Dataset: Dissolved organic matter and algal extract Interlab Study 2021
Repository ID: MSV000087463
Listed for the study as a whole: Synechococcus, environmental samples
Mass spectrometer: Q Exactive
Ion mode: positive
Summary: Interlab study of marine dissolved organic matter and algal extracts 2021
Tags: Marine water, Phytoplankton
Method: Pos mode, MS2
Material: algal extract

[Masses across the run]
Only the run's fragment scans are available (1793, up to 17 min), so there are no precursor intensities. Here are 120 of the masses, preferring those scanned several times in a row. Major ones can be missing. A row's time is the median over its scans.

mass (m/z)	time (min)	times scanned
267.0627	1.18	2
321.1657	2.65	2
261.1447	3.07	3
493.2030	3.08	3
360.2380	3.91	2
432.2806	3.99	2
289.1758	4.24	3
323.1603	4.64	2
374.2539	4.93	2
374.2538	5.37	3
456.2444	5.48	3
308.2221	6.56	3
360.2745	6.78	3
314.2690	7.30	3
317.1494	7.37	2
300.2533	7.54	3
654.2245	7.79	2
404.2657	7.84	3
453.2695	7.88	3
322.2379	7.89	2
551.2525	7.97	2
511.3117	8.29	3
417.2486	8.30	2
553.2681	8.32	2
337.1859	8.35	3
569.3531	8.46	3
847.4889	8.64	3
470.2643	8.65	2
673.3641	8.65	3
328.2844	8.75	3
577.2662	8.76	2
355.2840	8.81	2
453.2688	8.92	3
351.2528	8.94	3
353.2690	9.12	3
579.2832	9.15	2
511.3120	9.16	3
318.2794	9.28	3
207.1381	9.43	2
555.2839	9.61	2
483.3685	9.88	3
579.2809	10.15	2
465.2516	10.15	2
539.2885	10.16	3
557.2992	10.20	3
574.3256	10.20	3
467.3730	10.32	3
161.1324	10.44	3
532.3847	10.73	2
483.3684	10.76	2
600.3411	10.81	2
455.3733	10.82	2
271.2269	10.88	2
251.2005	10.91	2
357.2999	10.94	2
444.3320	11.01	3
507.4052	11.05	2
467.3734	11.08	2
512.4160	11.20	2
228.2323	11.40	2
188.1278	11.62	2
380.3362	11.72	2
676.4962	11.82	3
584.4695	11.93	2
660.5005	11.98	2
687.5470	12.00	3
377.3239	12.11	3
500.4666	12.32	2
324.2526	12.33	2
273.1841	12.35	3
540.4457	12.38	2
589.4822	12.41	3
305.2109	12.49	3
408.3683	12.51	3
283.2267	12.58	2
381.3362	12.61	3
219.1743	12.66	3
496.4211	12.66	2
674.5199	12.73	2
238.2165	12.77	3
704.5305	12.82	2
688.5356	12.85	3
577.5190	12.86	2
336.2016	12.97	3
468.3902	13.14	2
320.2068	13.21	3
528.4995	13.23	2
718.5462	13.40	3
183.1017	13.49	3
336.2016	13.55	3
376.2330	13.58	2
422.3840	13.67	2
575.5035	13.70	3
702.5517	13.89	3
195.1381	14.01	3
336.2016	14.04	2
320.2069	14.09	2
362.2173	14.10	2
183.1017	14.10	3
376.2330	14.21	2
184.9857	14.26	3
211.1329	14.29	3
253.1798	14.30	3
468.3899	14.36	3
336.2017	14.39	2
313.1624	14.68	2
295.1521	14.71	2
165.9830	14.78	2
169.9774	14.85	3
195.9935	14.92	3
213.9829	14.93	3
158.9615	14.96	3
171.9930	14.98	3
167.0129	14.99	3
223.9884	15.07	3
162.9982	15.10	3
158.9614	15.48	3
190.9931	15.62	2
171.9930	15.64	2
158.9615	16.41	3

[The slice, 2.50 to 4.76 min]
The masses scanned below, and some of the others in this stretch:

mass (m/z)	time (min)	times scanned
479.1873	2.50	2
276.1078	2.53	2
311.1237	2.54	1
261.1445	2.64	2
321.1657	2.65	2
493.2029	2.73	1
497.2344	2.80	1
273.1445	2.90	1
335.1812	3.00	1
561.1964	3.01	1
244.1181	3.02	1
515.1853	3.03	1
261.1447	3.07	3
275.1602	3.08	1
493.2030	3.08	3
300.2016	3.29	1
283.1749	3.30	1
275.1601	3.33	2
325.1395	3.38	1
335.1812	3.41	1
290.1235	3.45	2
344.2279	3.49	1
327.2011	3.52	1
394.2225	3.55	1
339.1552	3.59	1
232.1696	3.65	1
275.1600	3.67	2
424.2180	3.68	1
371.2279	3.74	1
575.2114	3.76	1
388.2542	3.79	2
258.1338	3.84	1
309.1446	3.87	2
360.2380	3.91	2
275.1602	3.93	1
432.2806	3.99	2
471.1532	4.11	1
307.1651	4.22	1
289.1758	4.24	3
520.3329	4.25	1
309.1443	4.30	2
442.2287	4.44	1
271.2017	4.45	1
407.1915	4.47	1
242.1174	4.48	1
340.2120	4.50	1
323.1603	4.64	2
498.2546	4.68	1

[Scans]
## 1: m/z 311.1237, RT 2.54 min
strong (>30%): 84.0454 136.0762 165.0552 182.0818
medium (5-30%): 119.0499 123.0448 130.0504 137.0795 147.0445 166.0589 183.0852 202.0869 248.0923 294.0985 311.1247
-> Glutamyltyrosine, C14H18N2O6, [M+H]+, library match (level 2). SMILES NC(CCC(=O)NC(Cc1ccc(O)cc1)C(=O)O)C(=O)O. Compound class: Carboxylic acids and derivatives.
Fragment ions: 84.0454 C4H6NO+; 119.0499 C8H7O+ loss of C6H12N2O5; 123.0448 C7H7O2+ loss of C7H12N2O4; 130.0504 C5H8NO3+ from *C(=O)CCC(N)C(=O)O; 136.0762 C8H10NO+ tyrosine immonium; 147.0445 C9H7O2+ loss of C5H12N2O4; 165.0552 C9H9O3+ from *C(Cc1ccc(O)cc1)C(=O)O; 182.0818 C9H12NO3+ from *NC(Cc1ccc(O)cc1)C(=O)O; 202.0869 C12H12NO2+ loss of C2H7NO4; 248.0923 C13H14NO4+ loss of CH5NO2; 294.0985 C14H16NO6+ loss of NH3; 311.1247 precursor

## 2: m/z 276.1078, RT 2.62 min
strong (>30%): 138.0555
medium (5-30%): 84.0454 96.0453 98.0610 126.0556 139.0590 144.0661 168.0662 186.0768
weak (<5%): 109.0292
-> The ion is C11H18NO7+. Estimated probability 1.00. Class: Organooxygen compounds.
Fragment ions: 84.0454 C4H6NO+ loss of C7H12O6; 96.0453 C5H6NO+ loss of C6H12O6; 98.0610 C5H8NO+ loss of C6H10O6; 126.0556 C6H8NO2+ loss of C5H10O5; 138.0555 C7H8NO2+ loss of C4H10O5; 144.0661 C6H10NO3+ loss of C5H8O4; 168.0662 C8H10NO3+ loss of C3H8O4; 186.0768 C8H12NO4+ loss of C3H6O3

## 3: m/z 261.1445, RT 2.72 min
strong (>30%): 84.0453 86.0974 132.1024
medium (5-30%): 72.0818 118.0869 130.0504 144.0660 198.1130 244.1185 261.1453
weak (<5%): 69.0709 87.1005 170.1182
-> Neutral formula C11H20N2O5 ([M+H]+); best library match gamma-Glutamylleucine, SMILES CC(C)CC(NC(=O)CCC(N)C(=O)O)C(=O)O. Isomers are not excluded. (Organic acids and derivatives / Carboxylic acids and derivatives).
Fragment ions: 84.0453 C4H6NO+ loss of C7H15NO4; 86.0974 C5H12N+ loss of C6H9NO5; 130.0504 C5H8NO3+ loss of C6H13NO2; 132.1024 C6H14NO2+ loss of C5H7NO3; 170.1182 C9H16NO2+ loss of C2H5NO3; 198.1130 C10H16NO3+ loss of CH5NO2; 261.1453 precursor

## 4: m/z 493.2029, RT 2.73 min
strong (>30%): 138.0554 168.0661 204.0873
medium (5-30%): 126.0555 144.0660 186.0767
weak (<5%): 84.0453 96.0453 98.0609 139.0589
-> The ion is C20H33N2O12+. Estimated probability 1.00. Class: Organooxygen compounds.
Fragment ions: 84.0453 C4H6NO+; 96.0453 C5H6NO+; 98.0609 C5H8NO+; 126.0555 C6H8NO2+; 138.0554 C7H8NO2+; 144.0660 C6H10NO3+; 168.0661 C8H10NO3+; 186.0767 C8H12NO4+; 204.0873 C8H14NO5+

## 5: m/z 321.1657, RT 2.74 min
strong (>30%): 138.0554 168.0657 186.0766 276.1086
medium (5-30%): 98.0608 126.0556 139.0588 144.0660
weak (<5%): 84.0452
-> The ion is C13H25N2O7+. Estimated probability 1.00. Class: Organooxygen compounds.
Fragment ions: 98.0608 C5H8NO+; 126.0556 C6H8NO2+ loss of C7H17NO5; 138.0554 C7H8NO2+; 144.0660 C6H10NO3+ loss of C7H15NO4; 168.0657 C8H10NO3+; 186.0766 C8H12NO4+ loss of C5H13NO3; 276.1086 C11H18NO7+ loss of C2H7N

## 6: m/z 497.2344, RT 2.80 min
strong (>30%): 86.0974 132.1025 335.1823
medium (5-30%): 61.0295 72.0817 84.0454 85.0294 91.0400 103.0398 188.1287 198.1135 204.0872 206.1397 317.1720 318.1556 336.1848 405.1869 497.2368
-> C20H37N2O12+; most likely C20H36N2O12 as [M+H]+. No structure assigned. Estimated probability 0.86.
Fragment ions: 61.0295 C2H5O2+; 72.0817 C4H10N+; 84.0454 C4H6NO+; 85.0294 C4H5O2+; 86.0974 C5H12N+; 91.0400 C3H7O3+; 103.0398 C4H7O3+; 132.1025 C6H14NO2+; 188.1287 C9H18NO3+; 198.1135 C10H16NO3+; 204.0872 C8H14NO5+; 206.1397 C9H20NO4+; 317.1720 C14H25N2O6+ loss of C6H12O6; 318.1556 C14H24NO7+ loss of C6H13NO5; 335.1823 C14H27N2O7+ loss of C6H10O5; 497.2368 precursor

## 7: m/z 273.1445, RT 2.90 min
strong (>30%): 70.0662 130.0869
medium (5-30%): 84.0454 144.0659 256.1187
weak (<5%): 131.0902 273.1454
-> C12H21N2O5+; most likely C12H20N2O5 as [M+H]+. No structure assigned. Estimated probability 0.99. Class: Carboxylic acids and derivatives.
Fragment ions: 70.0662 C4H8N+; 84.0454 C4H6NO+ loss of C8H15NO4; 130.0869 C6H12NO2+ loss of C6H9NO3; 144.0659 C6H10NO3+ loss of C6H11NO2; 256.1187 C12H18NO5+ loss of NH3; 273.1454 precursor
Structure candidates for C12H20N2O5 [M+H]+, most likely first: COC(=O)C(N)CCC(=O)N1CCCC1C(=O)OC (in silico) (0.17); something else (0.83)

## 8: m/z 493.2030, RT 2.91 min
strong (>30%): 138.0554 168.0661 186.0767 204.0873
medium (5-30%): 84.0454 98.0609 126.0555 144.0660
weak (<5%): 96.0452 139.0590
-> The ion is C20H33N2O12+. Estimated probability 1.00. Class: Organooxygen compounds.
Fragment ions: 84.0454 C4H6NO+; 98.0609 C5H8NO+; 126.0555 C6H8NO2+; 138.0554 C7H8NO2+; 144.0660 C6H10NO3+; 168.0661 C8H10NO3+; 186.0767 C8H12NO4+; 204.0873 C8H14NO5+

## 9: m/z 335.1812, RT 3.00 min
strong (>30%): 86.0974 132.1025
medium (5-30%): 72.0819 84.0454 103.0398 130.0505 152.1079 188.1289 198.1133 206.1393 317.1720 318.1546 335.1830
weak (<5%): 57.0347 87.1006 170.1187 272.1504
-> The ion is C14H27N2O7+. Estimated probability 0.99. Class: Carboxylic acids and derivatives.
Fragment ions: 72.0819 C4H10N+; 84.0454 C4H6NO+; 86.0974 C5H12N+; 103.0398 C4H7O3+; 130.0505 C5H8NO3+; 132.1025 C6H14NO2+; 152.1079 C9H14NO+ loss of C5H13NO6; 188.1289 C9H18NO3+ loss of C5H9NO4; 198.1133 C10H16NO3+ loss of C4H11NO4; 206.1393 C9H20NO4+ loss of C5H7NO3; 317.1720 C14H25N2O6+ loss of H2O; 335.1830 precursor

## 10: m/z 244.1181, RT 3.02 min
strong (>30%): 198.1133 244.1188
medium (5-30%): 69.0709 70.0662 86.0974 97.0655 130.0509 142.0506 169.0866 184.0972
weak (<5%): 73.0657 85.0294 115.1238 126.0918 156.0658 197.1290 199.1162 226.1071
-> The ion is C11H18NO5+. Estimated probability 1.00. Class: Carboxylic acids and derivatives.
Fragment ions: 69.0709 C5H9+ loss of C6H9NO5; 70.0662 C4H8N+ loss of C7H10O5; 73.0657 C4H9O+ loss of C7H9NO4; 86.0974 C5H12N+ loss of C6H6O5; 97.0655 C6H9O+ loss of C5H9NO4; 126.0918 C7H12NO+ loss of C4H6O4; 130.0509 C5H8NO3+ loss of C6H10O2; 142.0506 C6H8NO3+ loss of C5H10O2; 156.0658 C7H10NO3+ loss of C4H8O2; 169.0866 C9H13O3+ loss of C2H5NO2; 184.0972 C9H14NO3+ loss of C2H4O2; 198.1133 C10H16NO3+ loss of CH2O2; 244.1188 precursor

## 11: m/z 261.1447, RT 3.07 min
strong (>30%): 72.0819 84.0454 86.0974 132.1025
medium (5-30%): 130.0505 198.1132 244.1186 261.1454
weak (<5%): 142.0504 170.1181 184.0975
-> Level 2: gamma-Glutamylleucine | C11H20N2O5 | [M+H]+ | CC(C)CC(NC(=O)CCC(N)C(=O)O)C(=O)O Regioisomers cannot be ruled out by MS2. Compound class: Organic acids and derivatives > Carboxylic acids and derivatives.
Fragment ions: 84.0454 C4H6NO+ loss of C7H15NO4; 86.0974 C5H12N+ loss of C6H9NO5; 130.0505 C5H8NO3+ loss of C6H13NO2; 132.1025 C6H14NO2+ loss of C5H7NO3; 142.0504 C6H8NO3+ loss of C5H13NO2; 170.1181 C9H16NO2+ loss of C2H5NO3; 198.1132 C10H16NO3+ loss of CH5NO2; 244.1186 C11H18NO5+ loss of NH3; 261.1454 precursor

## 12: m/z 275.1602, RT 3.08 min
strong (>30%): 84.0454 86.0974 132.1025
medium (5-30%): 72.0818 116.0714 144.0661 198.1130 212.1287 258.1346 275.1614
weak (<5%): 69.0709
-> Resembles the [M+H]+ spectrum of gamma-Glutamylleucine (CC(C)CC(NC(=O)CCC(N)C(=O)O)C(=O)O, m/z 261.1445); the precursor differs by +CH2. Likely C12H22N2O5, observed as [M+H]+. Reads as one more CH2 (methylated form or homolog). Treat the relationship as a lead only.
Fragment ions: 84.0454 C4H6NO+ loss of C8H17NO4; 86.0974 C5H12N+ loss of C7H11NO5; 116.0714 C5H10NO2+ loss of C7H13NO3; 132.1025 C6H14NO2+ loss of C6H9NO3; 144.0661 C6H10NO3+ loss of C6H13NO2; 198.1130 C10H16NO3+ loss of C2H7NO2; 212.1287 C11H18NO3+ loss of CH5NO2; 258.1346 C12H20NO5+ loss of NH3; 275.1614 precursor

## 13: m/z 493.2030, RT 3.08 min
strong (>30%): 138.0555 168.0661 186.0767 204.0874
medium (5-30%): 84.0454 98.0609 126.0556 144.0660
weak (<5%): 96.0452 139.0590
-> The ion is C20H33N2O12+. Estimated probability 1.00. Class: Organooxygen compounds.
Fragment ions: 84.0454 C4H6NO+; 96.0452 C5H6NO+; 98.0609 C5H8NO+; 126.0556 C6H8NO2+; 138.0555 C7H8NO2+; 144.0660 C6H10NO3+; 168.0661 C8H10NO3+; 186.0767 C8H12NO4+; 204.0874 C8H14NO5+

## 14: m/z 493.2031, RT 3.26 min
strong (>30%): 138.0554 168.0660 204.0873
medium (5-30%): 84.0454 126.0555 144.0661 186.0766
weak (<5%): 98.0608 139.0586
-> The ion is C20H33N2O12+. Estimated probability 1.00. Class: Organooxygen compounds.
Fragment ions: 84.0454 C4H6NO+; 98.0608 C5H8NO+; 126.0555 C6H8NO2+; 138.0554 C7H8NO2+; 144.0661 C6H10NO3+; 168.0660 C8H10NO3+; 186.0766 C8H12NO4+; 204.0873 C8H14NO5+

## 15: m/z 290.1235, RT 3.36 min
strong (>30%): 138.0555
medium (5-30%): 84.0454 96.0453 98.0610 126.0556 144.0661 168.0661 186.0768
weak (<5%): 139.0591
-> The ion is C12H20NO7+. Estimated probability 1.00. Class: Organooxygen compounds.
Fragment ions: 84.0454 C4H6NO+; 96.0453 C5H6NO+ loss of C7H14O6; 98.0610 C5H8NO+ loss of C7H12O6; 126.0556 C6H8NO2+ loss of C6H12O5; 138.0555 C7H8NO2+ loss of C5H12O5; 144.0661 C6H10NO3+ loss of C6H10O4; 168.0661 C8H10NO3+ loss of C4H10O4; 186.0768 C8H12NO4+ loss of C4H8O3

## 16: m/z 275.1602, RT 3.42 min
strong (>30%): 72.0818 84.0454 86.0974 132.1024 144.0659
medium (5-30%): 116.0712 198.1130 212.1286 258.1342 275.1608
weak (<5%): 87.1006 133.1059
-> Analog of gamma-Glutamylleucine (CC(C)CC(NC(=O)CCC(N)C(=O)O)C(=O)O); mass difference +14.0157, +CH2. Ion C12H23N2O5+, neutral C12H22N2O5. Likely change: one more CH2 (methylated form or homolog). The scaffold is a hypothesis.
Fragment ions: 84.0454 C4H6NO+ loss of C8H17NO4; 86.0974 C5H12N+ loss of C7H11NO5; 116.0712 C5H10NO2+ loss of C7H13NO3; 132.1024 C6H14NO2+ loss of C6H9NO3; 144.0659 C6H10NO3+ loss of C6H13NO2; 198.1130 C10H16NO3+ loss of C2H7NO2; 212.1286 C11H18NO3+ loss of CH5NO2; 275.1608 precursor

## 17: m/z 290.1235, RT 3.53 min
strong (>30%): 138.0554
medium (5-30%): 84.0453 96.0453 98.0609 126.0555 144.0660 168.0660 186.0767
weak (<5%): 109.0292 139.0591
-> The ion is C12H20NO7+. Estimated probability 1.00. Class: Organooxygen compounds.
Fragment ions: 84.0453 C4H6NO+; 96.0453 C5H6NO+ loss of C7H14O6; 98.0609 C5H8NO+ loss of C7H12O6; 126.0555 C6H8NO2+ loss of C6H12O5; 138.0554 C7H8NO2+ loss of C5H12O5; 144.0660 C6H10NO3+ loss of C6H10O4; 168.0660 C8H10NO3+ loss of C4H10O4; 186.0767 C8H12NO4+ loss of C4H8O3

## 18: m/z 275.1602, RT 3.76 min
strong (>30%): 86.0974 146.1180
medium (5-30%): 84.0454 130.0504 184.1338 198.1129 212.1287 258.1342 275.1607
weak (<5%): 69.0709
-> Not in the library, but it fragments like gamma-Glutamylleucine (CC(C)CC(NC(=O)CCC(N)C(=O)O)C(=O)O) offset by +14.0157 = +CH2. Ion C12H23N2O5+, neutral C12H22N2O5. Reads as one more CH2 (methylated form or homolog).
Fragment ions: 84.0454 C4H6NO+ loss of C8H17NO4; 86.0974 C5H12N+ loss of C7H11NO5; 130.0504 C5H8NO3+ loss of C7H15NO2; 146.1180 C7H16NO2+ loss of C5H7NO3; 184.1338 C10H18NO2+ loss of C2H5NO3; 198.1129 C10H16NO3+ loss of C2H7NO2; 212.1287 C11H18NO3+ loss of CH5NO2; 275.1607 precursor

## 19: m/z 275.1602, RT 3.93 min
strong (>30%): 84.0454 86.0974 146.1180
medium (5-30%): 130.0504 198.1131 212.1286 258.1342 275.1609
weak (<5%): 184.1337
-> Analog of gamma-Glutamylleucine (CC(C)CC(NC(=O)CCC(N)C(=O)O)C(=O)O); mass difference +14.0157, +CH2. Likely C12H22N2O5, observed as [M+H]+. Most simply one more CH2 (methylated form or homolog), position undetermined.
Fragment ions: 84.0454 C4H6NO+ loss of C8H17NO4; 86.0974 C5H12N+ loss of C7H11NO5; 130.0504 C5H8NO3+ loss of C7H15NO2; 146.1180 C7H16NO2+ loss of C5H7NO3; 184.1337 C10H18NO2+ loss of C2H5NO3; 198.1131 C10H16NO3+ loss of C2H7NO2; 212.1286 C11H18NO3+ loss of CH5NO2; 275.1609 precursor

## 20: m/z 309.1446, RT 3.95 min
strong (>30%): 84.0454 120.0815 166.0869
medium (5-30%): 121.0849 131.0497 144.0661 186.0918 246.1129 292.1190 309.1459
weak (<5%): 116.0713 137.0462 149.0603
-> C15H21N2O5+; most likely C15H20N2O5 as [M+H]+. No structure assigned. Estimated probability 0.99. Class: Carboxylic acids and derivatives.
Fragment ions: 84.0454 C4H6NO+; 120.0815 C8H10N+ loss of C7H11NO5; 131.0497 C9H7O+ loss of C6H14N2O4; 137.0462 C4H9O5+ loss of C11H12N2; 144.0661 C6H10NO3+ loss of C9H11NO2; 166.0869 C9H12NO2+ loss of C6H9NO3; 186.0918 C12H12NO+ loss of C3H9NO4; 292.1190 C15H18NO5+ loss of NH3; 309.1459 precursor
Structure candidates for C15H20N2O5 [M+H]+, most likely first: COC(=O)C(N)CCC(=O)NC(Cc1ccccc1)C(=O)O (in silico) (0.16); something else (0.84)

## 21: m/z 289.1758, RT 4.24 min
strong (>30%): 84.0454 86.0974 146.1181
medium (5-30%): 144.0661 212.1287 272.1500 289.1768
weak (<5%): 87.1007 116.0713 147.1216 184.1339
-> C13H25N2O5+; most likely C13H24N2O5 as [M+H]+. No structure assigned. Estimated probability 1.00. Class: Carboxylic acids and derivatives.
Fragment ions: 84.0454 C4H6NO+; 86.0974 C5H12N+; 116.0713 C5H10NO2+ loss of C8H15NO3; 144.0661 C6H10NO3+ loss of C7H15NO2; 146.1181 C7H16NO2+ loss of C6H9NO3; 212.1287 C11H18NO3+ loss of C2H7NO2; 272.1500 C13H22NO5+ loss of NH3; 289.1768 precursor
Structure candidates for C13H24N2O5 [M+H]+, most likely first: COC(=O)C(N)CCC(=O)NC(CC(C)C)C(=O)OC (in silico) (0.13); something else (0.87)

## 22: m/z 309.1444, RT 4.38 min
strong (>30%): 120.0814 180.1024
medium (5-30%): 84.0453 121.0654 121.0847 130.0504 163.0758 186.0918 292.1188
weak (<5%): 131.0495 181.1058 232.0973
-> C15H21N2O5+; most likely C15H20N2O5 as [M+H]+. No structure assigned. Estimated probability 1.00. Class: Carboxylic acids and derivatives.
Fragment ions: 84.0453 C4H6NO+; 120.0814 C8H10N+ loss of C7H11NO5; 121.0654 C8H9O+ loss of C7H12N2O4; 130.0504 C5H8NO3+ loss of C10H13NO2; 163.0758 C10H11O2+ loss of C5H10N2O3; 180.1024 C10H14NO2+ loss of C5H7NO3; 186.0918 C12H12NO+ loss of C3H9NO4; 292.1188 C15H18NO5+ loss of NH3
Structure candidates for C15H20N2O5 [M+H]+, most likely first: COC(=O)C(Cc1ccccc1)NC(=O)CCC(N)C(=O)O (in silico) (0.23); something else (0.77)

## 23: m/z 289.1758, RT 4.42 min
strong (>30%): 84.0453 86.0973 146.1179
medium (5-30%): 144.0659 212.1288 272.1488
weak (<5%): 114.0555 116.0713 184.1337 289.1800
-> C13H25N2O5+; most likely C13H24N2O5 as [M+H]+. No structure assigned. Estimated probability 0.98. Class: Carboxylic acids and derivatives.
Fragment ions: 84.0453 C4H6NO+; 86.0973 C5H12N+; 116.0713 C5H10NO2+ loss of C8H15NO3; 144.0659 C6H10NO3+ loss of C7H15NO2; 146.1179 C7H16NO2+ loss of C6H9NO3; 212.1288 C11H18NO3+ loss of C2H7NO2; 289.1800 precursor
Structure candidates for C13H24N2O5 [M+H]+, most likely first: COC(=O)C(N)CCC(=O)NC(CC(C)C)C(=O)OC (in silico) (0.13); something else (0.87)

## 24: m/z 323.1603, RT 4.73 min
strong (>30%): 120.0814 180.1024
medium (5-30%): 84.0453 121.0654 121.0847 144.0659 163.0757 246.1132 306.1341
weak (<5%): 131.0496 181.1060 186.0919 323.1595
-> The ion is C16H23N2O5+. Estimated probability 1.00. Class: Carboxylic acids and derivatives.
Fragment ions: 84.0453 C4H6NO+; 120.0814 C8H10N+; 121.0654 C8H9O+; 144.0659 C6H10NO3+ loss of C10H13NO2; 163.0757 C10H11O2+ loss of C6H12N2O3; 180.1024 C10H14NO2+ loss of C6H9NO3; 186.0919 C12H12NO+ loss of C4H11NO4; 246.1132 C14H16NO3+ loss of C2H7NO2; 323.1595 precursor

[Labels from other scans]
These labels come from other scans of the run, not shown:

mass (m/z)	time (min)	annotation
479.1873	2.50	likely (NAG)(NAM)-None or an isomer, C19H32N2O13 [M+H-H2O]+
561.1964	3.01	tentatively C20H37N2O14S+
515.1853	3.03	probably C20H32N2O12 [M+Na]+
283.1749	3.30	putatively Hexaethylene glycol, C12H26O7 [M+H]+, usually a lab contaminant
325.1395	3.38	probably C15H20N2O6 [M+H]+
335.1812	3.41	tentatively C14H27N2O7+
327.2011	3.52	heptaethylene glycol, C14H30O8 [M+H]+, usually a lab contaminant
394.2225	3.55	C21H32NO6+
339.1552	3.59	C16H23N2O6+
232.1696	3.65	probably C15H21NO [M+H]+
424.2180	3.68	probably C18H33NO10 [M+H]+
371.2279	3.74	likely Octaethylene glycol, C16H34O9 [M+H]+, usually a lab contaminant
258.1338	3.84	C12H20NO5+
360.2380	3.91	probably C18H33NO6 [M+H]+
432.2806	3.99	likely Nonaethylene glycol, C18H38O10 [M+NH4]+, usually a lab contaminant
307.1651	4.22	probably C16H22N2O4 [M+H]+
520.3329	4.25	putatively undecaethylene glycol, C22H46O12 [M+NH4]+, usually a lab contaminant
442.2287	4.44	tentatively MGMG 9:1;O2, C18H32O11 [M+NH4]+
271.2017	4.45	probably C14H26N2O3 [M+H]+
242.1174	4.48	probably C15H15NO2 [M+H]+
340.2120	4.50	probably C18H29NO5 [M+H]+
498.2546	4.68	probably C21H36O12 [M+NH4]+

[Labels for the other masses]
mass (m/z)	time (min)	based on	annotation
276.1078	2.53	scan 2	C11H18NO7+
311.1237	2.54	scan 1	putatively Glutamyltyrosine, C14H18N2O6 [M+H]+
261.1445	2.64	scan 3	putatively gamma-Glutamylleucine or an isomer, C11H20N2O5 [M+H]+
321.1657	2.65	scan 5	C13H25N2O7+
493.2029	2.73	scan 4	C20H33N2O12+
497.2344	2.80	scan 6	probably C20H36N2O12 [M+H]+
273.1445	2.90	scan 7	probably C12H20N2O5 [M+H]+
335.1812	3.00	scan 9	C14H27N2O7+
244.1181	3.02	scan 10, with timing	probably [M+H-NH3]+ of the molecule that gives 261.1447 (putatively gamma-Glutamylleucine or an isomer)
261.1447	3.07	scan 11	putatively gamma-Glutamylleucine or an isomer, C11H20N2O5 [M+H]+
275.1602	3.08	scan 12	probably C12H22N2O5 [M+H]+
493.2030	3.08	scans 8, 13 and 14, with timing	probably [M+H]+ of the molecule that gives 515.1853 (C20H32N2O12)
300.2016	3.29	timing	probably [M+NH4]+ of the molecule that gives 283.1749 (putatively Hexaethylene glycol), usually a lab contaminant
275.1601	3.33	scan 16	C12H23N2O5+
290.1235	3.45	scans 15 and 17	C12H20NO7+
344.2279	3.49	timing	probably [M+NH4]+ of the molecule that gives 327.2011 (heptaethylene glycol), usually a lab contaminant
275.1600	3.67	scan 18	C12H23N2O5+
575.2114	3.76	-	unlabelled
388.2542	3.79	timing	probably [M+NH4]+ of the molecule that gives 371.2279 (likely Octaethylene glycol), usually a lab contaminant
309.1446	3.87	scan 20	probably C15H20N2O5 [M+H]+
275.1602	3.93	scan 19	probably C12H22N2O5 [M+H]+
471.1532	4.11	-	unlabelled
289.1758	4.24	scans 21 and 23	probably C13H24N2O5 [M+H]+
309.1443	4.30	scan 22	probably C15H20N2O5 [M+H]+
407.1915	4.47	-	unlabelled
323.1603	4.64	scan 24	C16H23N2O5+

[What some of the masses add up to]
- At 3.03 min, 2 masses probably come from one molecule, C20H32N2O12: 515.1853 [M+Na]+ and 493.2030 [M+H]+.
- At 3.07 min, 2 masses probably come from one molecule, putatively gamma-Glutamylleucine or an isomer (C11H20N2O5): 261.1447 [M+H]+ and 244.1181 [M+H-NH3]+.
- At 3.30 min, 2 masses probably come from one molecule, putatively Hexaethylene glycol (C12H26O7), usually a lab contaminant: 283.1749 [M+H]+ and 300.2016 [M+NH4]+.
- At 3.52 min, 2 masses probably come from one molecule, heptaethylene glycol (C14H30O8), usually a lab contaminant: 327.2011 [M+H]+ and 344.2279 [M+NH4]+.
- At 3.74 min, 2 masses probably come from one molecule, likely Octaethylene glycol (C16H34O9), usually a lab contaminant: 371.2279 [M+H]+ and 388.2542 [M+NH4]+.